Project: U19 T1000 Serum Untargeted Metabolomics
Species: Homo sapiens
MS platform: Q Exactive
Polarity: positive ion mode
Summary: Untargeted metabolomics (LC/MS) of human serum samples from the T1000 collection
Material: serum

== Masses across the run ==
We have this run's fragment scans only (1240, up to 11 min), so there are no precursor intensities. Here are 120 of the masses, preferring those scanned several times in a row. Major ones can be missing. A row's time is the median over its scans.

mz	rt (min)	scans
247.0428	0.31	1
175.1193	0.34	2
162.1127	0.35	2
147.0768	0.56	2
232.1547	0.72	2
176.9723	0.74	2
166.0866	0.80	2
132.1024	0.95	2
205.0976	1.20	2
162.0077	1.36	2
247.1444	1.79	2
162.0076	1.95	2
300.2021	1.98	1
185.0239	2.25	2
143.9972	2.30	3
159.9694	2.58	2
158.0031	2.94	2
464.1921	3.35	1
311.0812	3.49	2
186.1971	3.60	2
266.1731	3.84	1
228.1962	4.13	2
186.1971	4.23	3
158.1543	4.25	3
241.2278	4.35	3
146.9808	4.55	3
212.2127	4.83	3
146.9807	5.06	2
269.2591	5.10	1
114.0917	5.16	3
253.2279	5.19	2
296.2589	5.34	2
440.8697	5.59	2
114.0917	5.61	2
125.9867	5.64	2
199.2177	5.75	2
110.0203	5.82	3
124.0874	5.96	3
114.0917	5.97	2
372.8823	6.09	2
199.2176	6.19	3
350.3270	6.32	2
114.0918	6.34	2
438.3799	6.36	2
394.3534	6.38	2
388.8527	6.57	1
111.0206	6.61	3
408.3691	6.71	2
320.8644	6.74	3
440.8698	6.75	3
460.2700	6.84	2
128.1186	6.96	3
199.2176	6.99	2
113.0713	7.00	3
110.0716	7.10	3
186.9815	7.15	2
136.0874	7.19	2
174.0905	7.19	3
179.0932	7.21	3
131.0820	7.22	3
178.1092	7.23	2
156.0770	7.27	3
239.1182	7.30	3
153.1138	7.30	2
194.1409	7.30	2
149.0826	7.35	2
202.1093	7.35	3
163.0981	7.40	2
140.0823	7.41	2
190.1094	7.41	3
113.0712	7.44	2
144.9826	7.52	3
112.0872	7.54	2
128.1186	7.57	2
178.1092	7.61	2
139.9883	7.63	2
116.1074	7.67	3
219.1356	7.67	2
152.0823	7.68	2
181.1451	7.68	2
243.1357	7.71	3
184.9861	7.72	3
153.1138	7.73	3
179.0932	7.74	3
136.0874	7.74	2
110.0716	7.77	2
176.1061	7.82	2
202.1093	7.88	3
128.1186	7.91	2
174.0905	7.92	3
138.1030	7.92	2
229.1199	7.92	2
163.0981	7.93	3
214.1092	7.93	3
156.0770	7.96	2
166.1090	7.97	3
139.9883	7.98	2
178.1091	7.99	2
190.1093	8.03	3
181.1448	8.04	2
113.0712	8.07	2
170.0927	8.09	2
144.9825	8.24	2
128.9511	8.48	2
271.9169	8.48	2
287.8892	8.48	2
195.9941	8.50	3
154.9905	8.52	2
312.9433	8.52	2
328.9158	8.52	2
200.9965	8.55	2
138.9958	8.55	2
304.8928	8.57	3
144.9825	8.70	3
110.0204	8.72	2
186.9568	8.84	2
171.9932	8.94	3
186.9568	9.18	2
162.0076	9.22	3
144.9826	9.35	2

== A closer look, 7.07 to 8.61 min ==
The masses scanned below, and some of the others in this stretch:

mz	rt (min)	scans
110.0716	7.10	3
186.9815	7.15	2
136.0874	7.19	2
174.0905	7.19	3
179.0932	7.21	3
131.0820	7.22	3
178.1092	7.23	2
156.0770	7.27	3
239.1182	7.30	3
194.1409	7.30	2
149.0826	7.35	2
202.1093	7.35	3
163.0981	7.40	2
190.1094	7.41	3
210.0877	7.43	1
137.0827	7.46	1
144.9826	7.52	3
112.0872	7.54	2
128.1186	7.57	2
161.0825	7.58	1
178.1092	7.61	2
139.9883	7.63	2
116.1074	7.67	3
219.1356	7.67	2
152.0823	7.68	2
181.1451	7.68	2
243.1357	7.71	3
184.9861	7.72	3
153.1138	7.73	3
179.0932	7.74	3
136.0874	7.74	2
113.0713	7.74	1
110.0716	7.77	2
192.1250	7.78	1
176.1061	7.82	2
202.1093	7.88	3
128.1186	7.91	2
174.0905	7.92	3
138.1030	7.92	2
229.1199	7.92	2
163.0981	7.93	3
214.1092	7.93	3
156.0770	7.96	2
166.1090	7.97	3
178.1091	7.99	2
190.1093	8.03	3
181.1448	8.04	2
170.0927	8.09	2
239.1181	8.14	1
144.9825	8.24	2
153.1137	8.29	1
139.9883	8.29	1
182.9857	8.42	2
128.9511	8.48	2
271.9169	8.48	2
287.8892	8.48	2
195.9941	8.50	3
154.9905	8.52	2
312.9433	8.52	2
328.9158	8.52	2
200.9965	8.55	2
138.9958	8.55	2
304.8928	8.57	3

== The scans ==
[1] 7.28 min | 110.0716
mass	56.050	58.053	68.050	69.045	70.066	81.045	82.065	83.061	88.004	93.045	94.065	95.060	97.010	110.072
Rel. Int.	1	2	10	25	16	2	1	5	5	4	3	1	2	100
Composition C5H8N3+; not identified further. (p = 1.00).
Annotated peaks: m/z 56.050 C3H6N+ (loss of C2H2N2); m/z 68.050 C4H6N+ (loss of CH2N2); m/z 69.045 C3H5N2+ (loss of C2H3N); m/z 70.066 C4H8N+ (loss of CN2); m/z 81.045 C4H5N2+ (loss of CH3N); m/z 83.061 C4H7N2+ (loss of HCN); m/z 93.045 C5H5N2+ (loss of NH3); m/z 110.072 C5H8N3+ (precursor)

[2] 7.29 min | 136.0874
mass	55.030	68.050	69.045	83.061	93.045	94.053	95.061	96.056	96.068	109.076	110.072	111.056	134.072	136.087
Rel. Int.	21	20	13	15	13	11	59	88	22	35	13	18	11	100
Composition C7H10N3+; not identified further. (p = 0.94).
Annotated peaks: m/z 55.030 C2H3N2+ (loss of C5H7N); m/z 68.050 C4H6N+ (loss of C3H4N2); m/z 69.045 C3H5N2+ (loss of C4H5N); m/z 83.061 C4H7N2+ (loss of C3H3N); m/z 93.045 C5H5N2+ (loss of C2H5N); m/z 94.053 C5H6N2+•; m/z 95.061 C5H7N2+ (loss of C2H3N); m/z 96.056 C4H6N3+ (loss of C3H4); m/z 109.076 C6H9N2+ (loss of HCN); m/z 110.072 C5H8N3+ (loss of C2H2); m/z 136.087 C7H10N3+ (precursor)

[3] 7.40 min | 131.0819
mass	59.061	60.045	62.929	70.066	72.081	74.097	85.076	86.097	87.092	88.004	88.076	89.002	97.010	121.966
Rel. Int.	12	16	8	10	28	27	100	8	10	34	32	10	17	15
Ion C5H11N2O2+, likely [M+H]+ of C5H10N2O2; structure open. (p = 0.95).
Annotated peaks: m/z 59.061 C2H7N2+ (loss of C3H4O2); m/z 60.045 C2H6NO+ (loss of C3H5NO); m/z 70.066 C4H8N+ (loss of CH3NO2); m/z 72.081 C4H10N+ (loss of CHNO2); m/z 85.076 C4H9N2+ (loss of CH2O2); m/z 87.092 C4H11N2+ (loss of CO2); m/z 88.076 C4H10NO+ (loss of HNCO)

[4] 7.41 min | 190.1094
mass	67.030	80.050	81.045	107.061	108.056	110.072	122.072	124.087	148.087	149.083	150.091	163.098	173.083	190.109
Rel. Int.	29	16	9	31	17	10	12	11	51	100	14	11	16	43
Composition C9H12N5+; not identified further. (p = 0.99).
Annotated peaks: m/z 67.030 C3H3N2+ (loss of C6H9N3); m/z 80.050 C5H6N+ (loss of C4H6N4); m/z 81.045 C4H5N2+ (loss of C5H7N3); m/z 107.061 C6H7N2+ (loss of C3H5N3); m/z 108.056 C5H6N3+ (loss of C4H6N2); m/z 110.072 C5H8N3+ (loss of C4H4N2); m/z 122.072 C6H8N3+ (loss of C3H4N2); m/z 124.087 C6H10N3+ (loss of C3H2N2); m/z 148.087 C8H10N3+ (loss of CH2N2); m/z 149.083 C7H9N4+ (loss of C2H3N); m/z 150.091 C7H10N4+•; m/z 163.098 C8H11N4+ (loss of HCN); m/z 173.083 C9H9N4+ (loss of NH3); m/z 190.109 C9H12N5+ (precursor)

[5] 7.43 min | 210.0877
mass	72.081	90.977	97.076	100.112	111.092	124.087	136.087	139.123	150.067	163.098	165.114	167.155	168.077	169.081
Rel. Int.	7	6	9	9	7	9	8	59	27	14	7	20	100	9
Composition C9H12N3O3+; not identified further. (p = 0.99).
Annotated peaks: m/z 97.076 C5H9N2+ (loss of C4H3NO3); m/z 111.092 C6H11N2+ (loss of C3HNO3); m/z 124.087 C6H10N3+ (loss of C3H2O3); m/z 136.087 C7H10N3+ (loss of C2H2O3); m/z 150.067 C7H8N3O+ (loss of C2H4O2); m/z 168.077 C7H10N3O2+ (loss of C2H2O)

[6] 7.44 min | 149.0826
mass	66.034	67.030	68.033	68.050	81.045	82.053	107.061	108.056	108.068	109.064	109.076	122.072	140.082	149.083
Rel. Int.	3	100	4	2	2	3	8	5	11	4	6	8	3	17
Composition C7H9N4+; not identified further. (p = 1.00).
Annotated peaks: m/z 67.030 C3H3N2+ (loss of C4H6N2); m/z 107.061 C6H7N2+ (loss of CH2N2); m/z 108.056 C5H6N3+ (loss of C2H3N); m/z 108.068 C6H8N2+•; m/z 109.076 C6H9N2+ (loss of CN2); m/z 122.072 C6H8N3+ (loss of HCN); m/z 149.083 C7H9N4+ (precursor)

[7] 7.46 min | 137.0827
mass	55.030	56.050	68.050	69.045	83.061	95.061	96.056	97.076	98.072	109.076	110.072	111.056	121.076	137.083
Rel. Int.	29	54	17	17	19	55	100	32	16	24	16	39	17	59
Composition C6H9N4+; not identified further. (p = 0.96).
Annotated peaks: m/z 55.030 C2H3N2+ (loss of C4H6N2); m/z 56.050 C3H6N+ (loss of C3H3N3); m/z 68.050 C4H6N+ (loss of C2H3N3); m/z 69.045 C3H5N2+ (loss of C3H4N2); m/z 83.061 C4H7N2+ (loss of C2H2N2); m/z 95.061 C5H7N2+ (loss of CH2N2); m/z 96.056 C4H6N3+ (loss of C2H3N); m/z 97.076 C5H9N2+ (loss of CN2); m/z 98.072 C4H8N3+ (loss of C2HN); m/z 110.072 C5H8N3+ (loss of HCN); m/z 137.083 C6H9N4+ (precursor)

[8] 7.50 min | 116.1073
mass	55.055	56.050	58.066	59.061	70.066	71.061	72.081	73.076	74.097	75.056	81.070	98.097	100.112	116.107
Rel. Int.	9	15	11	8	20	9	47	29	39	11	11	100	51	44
Composition C6H14NO+; not identified further. (p = 1.00).
Annotated peaks: m/z 55.055 C4H7+ (loss of C2H7NO); m/z 56.050 C3H6N+ (loss of C3H8O); m/z 58.066 C3H8N+ (loss of C3H6O); m/z 70.066 C4H8N+ (loss of C2H6O); m/z 72.081 C4H10N+ (loss of C2H4O); m/z 74.097 C4H12N+ (loss of C2H2O); m/z 81.070 C6H9+ (loss of H2O + NH3); m/z 98.097 C6H12N+ (loss of H2O); m/z 116.107 C6H14NO+ (precursor)

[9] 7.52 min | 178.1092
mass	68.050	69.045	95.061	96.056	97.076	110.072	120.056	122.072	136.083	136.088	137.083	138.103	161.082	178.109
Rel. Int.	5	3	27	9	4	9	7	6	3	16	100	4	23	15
Composition C8H12N5+; not identified further. (p = 1.00).
Annotated peaks: m/z 68.050 C4H6N+ (loss of C4H6N4); m/z 95.061 C5H7N2+ (loss of C3H5N3); m/z 96.056 C4H6N3+ (loss of C4H6N2); m/z 97.076 C5H9N2+ (loss of C3H3N3); m/z 110.072 C5H8N3+ (loss of C3H4N2); m/z 120.056 C6H6N3+ (loss of C2H6N2); m/z 122.072 C6H8N3+ (loss of C2H4N2); m/z 136.088 C7H10N3+ (loss of CH2N2); m/z 137.083 C6H9N4+ (loss of C2H3N); m/z 161.082 C8H9N4+ (loss of NH3); m/z 178.109 C8H12N5+ (precursor)

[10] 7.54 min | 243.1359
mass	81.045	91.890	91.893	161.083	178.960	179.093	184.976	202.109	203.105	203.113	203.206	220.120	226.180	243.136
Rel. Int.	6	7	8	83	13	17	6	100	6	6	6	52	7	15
Composition C12H15N6+; not identified further. This ion alone may not settle the call. (p = 0.96).
Annotated peaks: m/z 81.045 C4H5N2+ (loss of C8H10N4); m/z 161.083 C8H9N4+ (loss of C4H6N2); m/z 202.109 C10H12N5+ (loss of C2H3N); m/z 203.105 C9H11N6+ (loss of C3H4); m/z 243.136 C12H15N6+ (precursor)

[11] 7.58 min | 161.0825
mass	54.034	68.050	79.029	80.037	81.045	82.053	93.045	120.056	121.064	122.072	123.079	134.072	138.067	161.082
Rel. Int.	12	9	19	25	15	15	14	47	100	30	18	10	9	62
Composition C8H9N4+; not identified further. (p = 1.00).
Annotated peaks: m/z 54.034 C3H4N+ (loss of C5H5N3); m/z 68.050 C4H6N+ (loss of C4H3N3); m/z 79.029 C4H3N2+ (loss of C4H6N2); m/z 80.037 C4H4N2+•; m/z 81.045 C4H5N2+ (loss of C4H4N2); m/z 93.045 C5H5N2+ (loss of C3H4N2); m/z 120.056 C6H6N3+ (loss of C2H3N); m/z 121.064 C6H7N3+•; m/z 122.072 C6H8N3+ (loss of C2HN); m/z 134.072 C7H8N3+ (loss of HCN); m/z 161.082 C8H9N4+ (precursor)

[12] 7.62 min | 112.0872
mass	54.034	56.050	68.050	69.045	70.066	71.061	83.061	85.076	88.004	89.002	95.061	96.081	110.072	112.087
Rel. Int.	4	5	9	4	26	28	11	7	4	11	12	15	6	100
Composition C5H10N3+; not identified further. (p = 1.00).
Annotated peaks: m/z 54.034 C3H4N+ (loss of C2H6N2); m/z 56.050 C3H6N+ (loss of C2H4N2); m/z 68.050 C4H6N+ (loss of CH4N2); m/z 69.045 C3H5N2+ (loss of C2H5N); m/z 70.066 C4H8N+ (loss of CH2N2); m/z 71.061 C3H7N2+ (loss of C2H3N); m/z 83.061 C4H7N2+ (loss of CH3N); m/z 85.076 C4H9N2+ (loss of HCN); m/z 95.061 C5H7N2+ (loss of NH3); m/z 112.087 C5H10N3+ (precursor)

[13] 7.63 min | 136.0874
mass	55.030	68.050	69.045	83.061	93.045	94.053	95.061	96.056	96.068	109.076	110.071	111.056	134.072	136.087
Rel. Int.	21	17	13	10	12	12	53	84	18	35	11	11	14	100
Composition C7H10N3+; not identified further. (p = 0.94).
Annotated peaks: m/z 55.030 C2H3N2+ (loss of C5H7N); m/z 68.050 C4H6N+ (loss of C3H4N2); m/z 69.045 C3H5N2+ (loss of C4H5N); m/z 83.061 C4H7N2+ (loss of C3H3N); m/z 93.045 C5H5N2+ (loss of C2H5N); m/z 94.053 C5H6N2+•; m/z 95.061 C5H7N2+ (loss of C2H3N); m/z 96.056 C4H6N3+ (loss of C3H4); m/z 109.076 C6H9N2+ (loss of HCN); m/z 110.071 C5H8N3+ (loss of C2H2); m/z 136.087 C7H10N3+ (precursor)

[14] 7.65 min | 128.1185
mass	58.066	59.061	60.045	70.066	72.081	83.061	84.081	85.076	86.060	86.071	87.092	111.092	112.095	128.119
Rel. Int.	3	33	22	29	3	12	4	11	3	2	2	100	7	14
Composition C6H14N3+; not identified further. (p = 1.00).
Possible structures for C6H13N3 [M+H]+ (probability): 0.10 2-(2-methyl-4,5-dihydroimidazol-1-yl)ethanamine, CC1=NCCN1CCN; 0.90 none of these
Annotated peaks: m/z 59.061 C2H7N2+ (loss of C4H7N); m/z 70.066 C4H8N+ (loss of C2H6N2); m/z 83.061 C4H7N2+ (loss of C2H7N); m/z 84.081 C5H10N+ (loss of CH4N2); m/z 85.076 C4H9N2+ (loss of C2H5N); m/z 111.092 C6H11N2+ (loss of NH3); m/z 128.119 C6H14N3+ (precursor)

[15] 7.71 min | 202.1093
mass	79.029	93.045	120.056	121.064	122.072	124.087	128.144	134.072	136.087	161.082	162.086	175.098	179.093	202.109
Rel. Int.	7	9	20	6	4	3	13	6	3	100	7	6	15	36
Composition C10H12N5+; not identified further. (p = 0.99).
Annotated peaks: m/z 79.029 C4H3N2+ (loss of C6H9N3); m/z 93.045 C5H5N2+ (loss of C5H7N3); m/z 120.056 C6H6N3+ (loss of C4H6N2); m/z 122.072 C6H8N3+ (loss of C4H4N2); m/z 134.072 C7H8N3+ (loss of C3H4N2); m/z 161.082 C8H9N4+ (loss of C2H3N); m/z 175.098 C9H11N4+ (loss of HCN); m/z 202.109 C10H12N5+ (precursor)

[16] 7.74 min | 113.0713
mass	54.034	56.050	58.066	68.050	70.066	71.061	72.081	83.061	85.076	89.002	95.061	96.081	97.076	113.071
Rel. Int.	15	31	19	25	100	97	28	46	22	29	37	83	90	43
Composition C5H9N2O+; not identified further. (p = 1.00).
Annotated peaks: m/z 54.034 C3H4N+ (loss of C2H5NO); m/z 56.050 C3H6N+ (loss of C2H3NO); m/z 58.066 C3H8N+ (loss of C2HNO); m/z 68.050 C4H6N+ (loss of CH3NO); m/z 70.066 C4H8N+ (loss of HNCO); m/z 71.061 C3H7N2+ (loss of C2H2O); m/z 83.061 C4H7N2+ (loss of CH2O); m/z 85.076 C4H9N2+ (loss of CO); m/z 95.061 C5H7N2+ (loss of H2O); m/z 113.071 C5H9N2O+ (precursor)

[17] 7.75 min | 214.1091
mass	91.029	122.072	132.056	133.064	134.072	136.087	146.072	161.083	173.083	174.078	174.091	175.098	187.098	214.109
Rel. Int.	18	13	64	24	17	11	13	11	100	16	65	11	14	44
Composition C11H12N5+; not identified further. (p = 0.96).
Annotated peaks: m/z 91.029 C5H3N2+ (loss of C6H9N3); m/z 122.072 C6H8N3+ (loss of C5H4N2); m/z 132.056 C7H6N3+ (loss of C4H6N2); m/z 133.064 C7H7N3+•; m/z 134.072 C7H8N3+ (loss of C4H4N2); m/z 136.087 C7H10N3+ (loss of C4H2N2); m/z 146.072 C8H8N3+ (loss of C3H4N2); m/z 161.083 C8H9N4+ (loss of C3H3N); m/z 173.083 C9H9N4+ (loss of C2H3N); m/z 174.078 C8H8N5+ (loss of C3H4); m/z 174.091 C9H10N4+•; m/z 175.098 C9H11N4+ (loss of C2HN); m/z 187.098 C10H11N4+ (loss of HCN); m/z 214.109 C11H12N5+ (precursor)

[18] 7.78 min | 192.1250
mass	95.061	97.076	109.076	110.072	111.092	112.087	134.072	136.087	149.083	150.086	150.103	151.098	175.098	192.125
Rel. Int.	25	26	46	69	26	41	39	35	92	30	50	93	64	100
Composition C9H14N5+; not identified further. (p = 0.98).
Annotated peaks: m/z 95.061 C5H7N2+ (loss of C4H7N3); m/z 97.076 C5H9N2+ (loss of C4H5N3); m/z 109.076 C6H9N2+ (loss of C3H5N3); m/z 110.072 C5H8N3+ (loss of C4H6N2); m/z 111.092 C6H11N2+ (loss of C3H3N3); m/z 112.087 C5H10N3+ (loss of C4H4N2); m/z 134.072 C7H8N3+ (loss of C2H6N2); m/z 136.087 C7H10N3+ (loss of C2H4N2); m/z 149.083 C7H9N4+ (loss of C2H5N); m/z 150.103 C8H12N3+ (loss of CH2N2); m/z 151.098 C7H11N4+ (loss of C2H3N); m/z 175.098 C9H11N4+ (loss of NH3); m/z 192.125 C9H14N5+ (precursor)

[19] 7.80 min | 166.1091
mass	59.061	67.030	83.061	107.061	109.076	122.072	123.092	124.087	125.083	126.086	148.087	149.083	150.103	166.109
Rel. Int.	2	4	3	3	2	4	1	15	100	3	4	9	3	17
Composition C7H12N5+; not identified further. (p = 1.00).
Annotated peaks: m/z 67.030 C3H3N2+ (loss of C4H9N3); m/z 124.087 C6H10N3+ (loss of CH2N2); m/z 125.083 C5H9N4+ (loss of C2H3N); m/z 149.083 C7H9N4+ (loss of NH3); m/z 166.109 C7H12N5+ (precursor)

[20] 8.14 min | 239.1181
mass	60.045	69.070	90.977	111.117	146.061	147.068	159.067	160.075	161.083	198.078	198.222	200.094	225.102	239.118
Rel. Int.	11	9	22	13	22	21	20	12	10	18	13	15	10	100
Best ion formula, uncertain: C15H15N2O+. A better scan would help confirm this.

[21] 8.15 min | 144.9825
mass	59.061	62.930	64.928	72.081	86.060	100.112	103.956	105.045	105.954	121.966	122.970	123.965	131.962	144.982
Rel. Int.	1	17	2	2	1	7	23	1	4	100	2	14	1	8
Likely inorganic or metal-containing ion. (p = 0.80)

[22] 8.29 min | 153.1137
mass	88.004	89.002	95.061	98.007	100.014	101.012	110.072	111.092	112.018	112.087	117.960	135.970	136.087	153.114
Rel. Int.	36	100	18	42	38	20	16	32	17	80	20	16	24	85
Best ion formula, uncertain: C7H13N4+.

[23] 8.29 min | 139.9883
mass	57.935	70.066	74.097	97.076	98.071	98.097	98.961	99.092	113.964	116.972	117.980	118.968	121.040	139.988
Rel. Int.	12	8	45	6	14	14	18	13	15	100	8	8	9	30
Likely inorganic or metal-containing ion. (p = 0.80)

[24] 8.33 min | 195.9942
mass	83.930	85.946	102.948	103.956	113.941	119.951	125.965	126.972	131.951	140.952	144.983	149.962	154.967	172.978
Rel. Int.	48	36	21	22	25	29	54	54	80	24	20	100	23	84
Likely inorganic or metal-containing ion. (p = 0.80)

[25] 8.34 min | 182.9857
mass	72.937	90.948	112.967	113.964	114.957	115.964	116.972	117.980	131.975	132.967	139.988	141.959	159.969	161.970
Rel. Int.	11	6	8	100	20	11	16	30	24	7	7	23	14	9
Likely inorganic or metal-containing ion. (p = 0.80)

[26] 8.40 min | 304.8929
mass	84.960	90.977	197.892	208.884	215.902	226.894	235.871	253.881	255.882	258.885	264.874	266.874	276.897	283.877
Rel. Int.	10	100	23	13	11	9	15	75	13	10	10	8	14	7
Likely inorganic or metal-containing ion. (p = 0.80)

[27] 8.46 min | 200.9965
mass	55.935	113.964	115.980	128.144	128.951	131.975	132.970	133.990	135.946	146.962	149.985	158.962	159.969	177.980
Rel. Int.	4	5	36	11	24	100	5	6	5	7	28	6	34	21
Likely inorganic or metal-containing ion. (p = 0.80)

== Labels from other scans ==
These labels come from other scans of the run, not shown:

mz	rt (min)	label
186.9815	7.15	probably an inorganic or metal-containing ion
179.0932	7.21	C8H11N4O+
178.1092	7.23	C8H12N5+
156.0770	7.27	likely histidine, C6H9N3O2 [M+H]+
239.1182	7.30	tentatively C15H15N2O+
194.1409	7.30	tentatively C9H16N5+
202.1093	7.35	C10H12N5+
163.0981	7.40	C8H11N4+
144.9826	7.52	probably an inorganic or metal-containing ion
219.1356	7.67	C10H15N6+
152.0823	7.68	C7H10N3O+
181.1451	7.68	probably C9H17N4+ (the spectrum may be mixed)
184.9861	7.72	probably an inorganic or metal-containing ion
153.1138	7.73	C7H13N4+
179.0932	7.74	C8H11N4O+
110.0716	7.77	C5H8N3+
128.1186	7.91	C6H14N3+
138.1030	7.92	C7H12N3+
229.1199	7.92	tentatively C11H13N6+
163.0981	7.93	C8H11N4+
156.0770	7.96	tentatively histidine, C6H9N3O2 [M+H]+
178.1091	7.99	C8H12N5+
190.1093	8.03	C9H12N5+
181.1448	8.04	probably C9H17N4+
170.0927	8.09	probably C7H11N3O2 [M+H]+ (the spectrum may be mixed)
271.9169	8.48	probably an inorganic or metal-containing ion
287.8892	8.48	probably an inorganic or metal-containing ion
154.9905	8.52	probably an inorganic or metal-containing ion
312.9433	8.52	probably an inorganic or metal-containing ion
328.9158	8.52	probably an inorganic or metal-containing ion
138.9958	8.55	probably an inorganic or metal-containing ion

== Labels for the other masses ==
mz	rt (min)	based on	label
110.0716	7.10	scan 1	C5H8N3+
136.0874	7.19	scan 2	C7H10N3+
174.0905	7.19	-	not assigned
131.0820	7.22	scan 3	probably C5H10N2O2 [M+H]+
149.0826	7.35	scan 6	C7H9N4+
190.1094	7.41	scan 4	C9H12N5+
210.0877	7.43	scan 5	C9H12N3O3+
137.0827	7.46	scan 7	C6H9N4+
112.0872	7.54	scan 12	C5H10N3+
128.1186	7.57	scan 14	C6H14N3+
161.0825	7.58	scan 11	C8H9N4+
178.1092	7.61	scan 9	C8H12N5+
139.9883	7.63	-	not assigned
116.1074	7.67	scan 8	C6H14NO+
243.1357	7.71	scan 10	probably C12H15N6+
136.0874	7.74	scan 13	C7H10N3+
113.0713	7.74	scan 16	C5H9N2O+
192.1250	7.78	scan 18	C9H14N5+
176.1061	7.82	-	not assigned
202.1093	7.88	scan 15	C10H12N5+
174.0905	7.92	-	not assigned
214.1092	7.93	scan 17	C11H12N5+
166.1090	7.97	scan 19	C7H12N5+
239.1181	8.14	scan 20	tentatively C15H15N2O+
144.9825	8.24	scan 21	probably an inorganic or metal-containing ion
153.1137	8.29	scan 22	tentatively C7H13N4+
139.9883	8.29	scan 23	probably an inorganic or metal-containing ion
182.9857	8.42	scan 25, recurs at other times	probably an inorganic or metal-containing ion (perhaps background, or a peak's tail)
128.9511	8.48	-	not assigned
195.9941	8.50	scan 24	probably an inorganic or metal-containing ion
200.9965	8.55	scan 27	probably an inorganic or metal-containing ion
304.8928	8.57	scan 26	probably an inorganic or metal-containing ion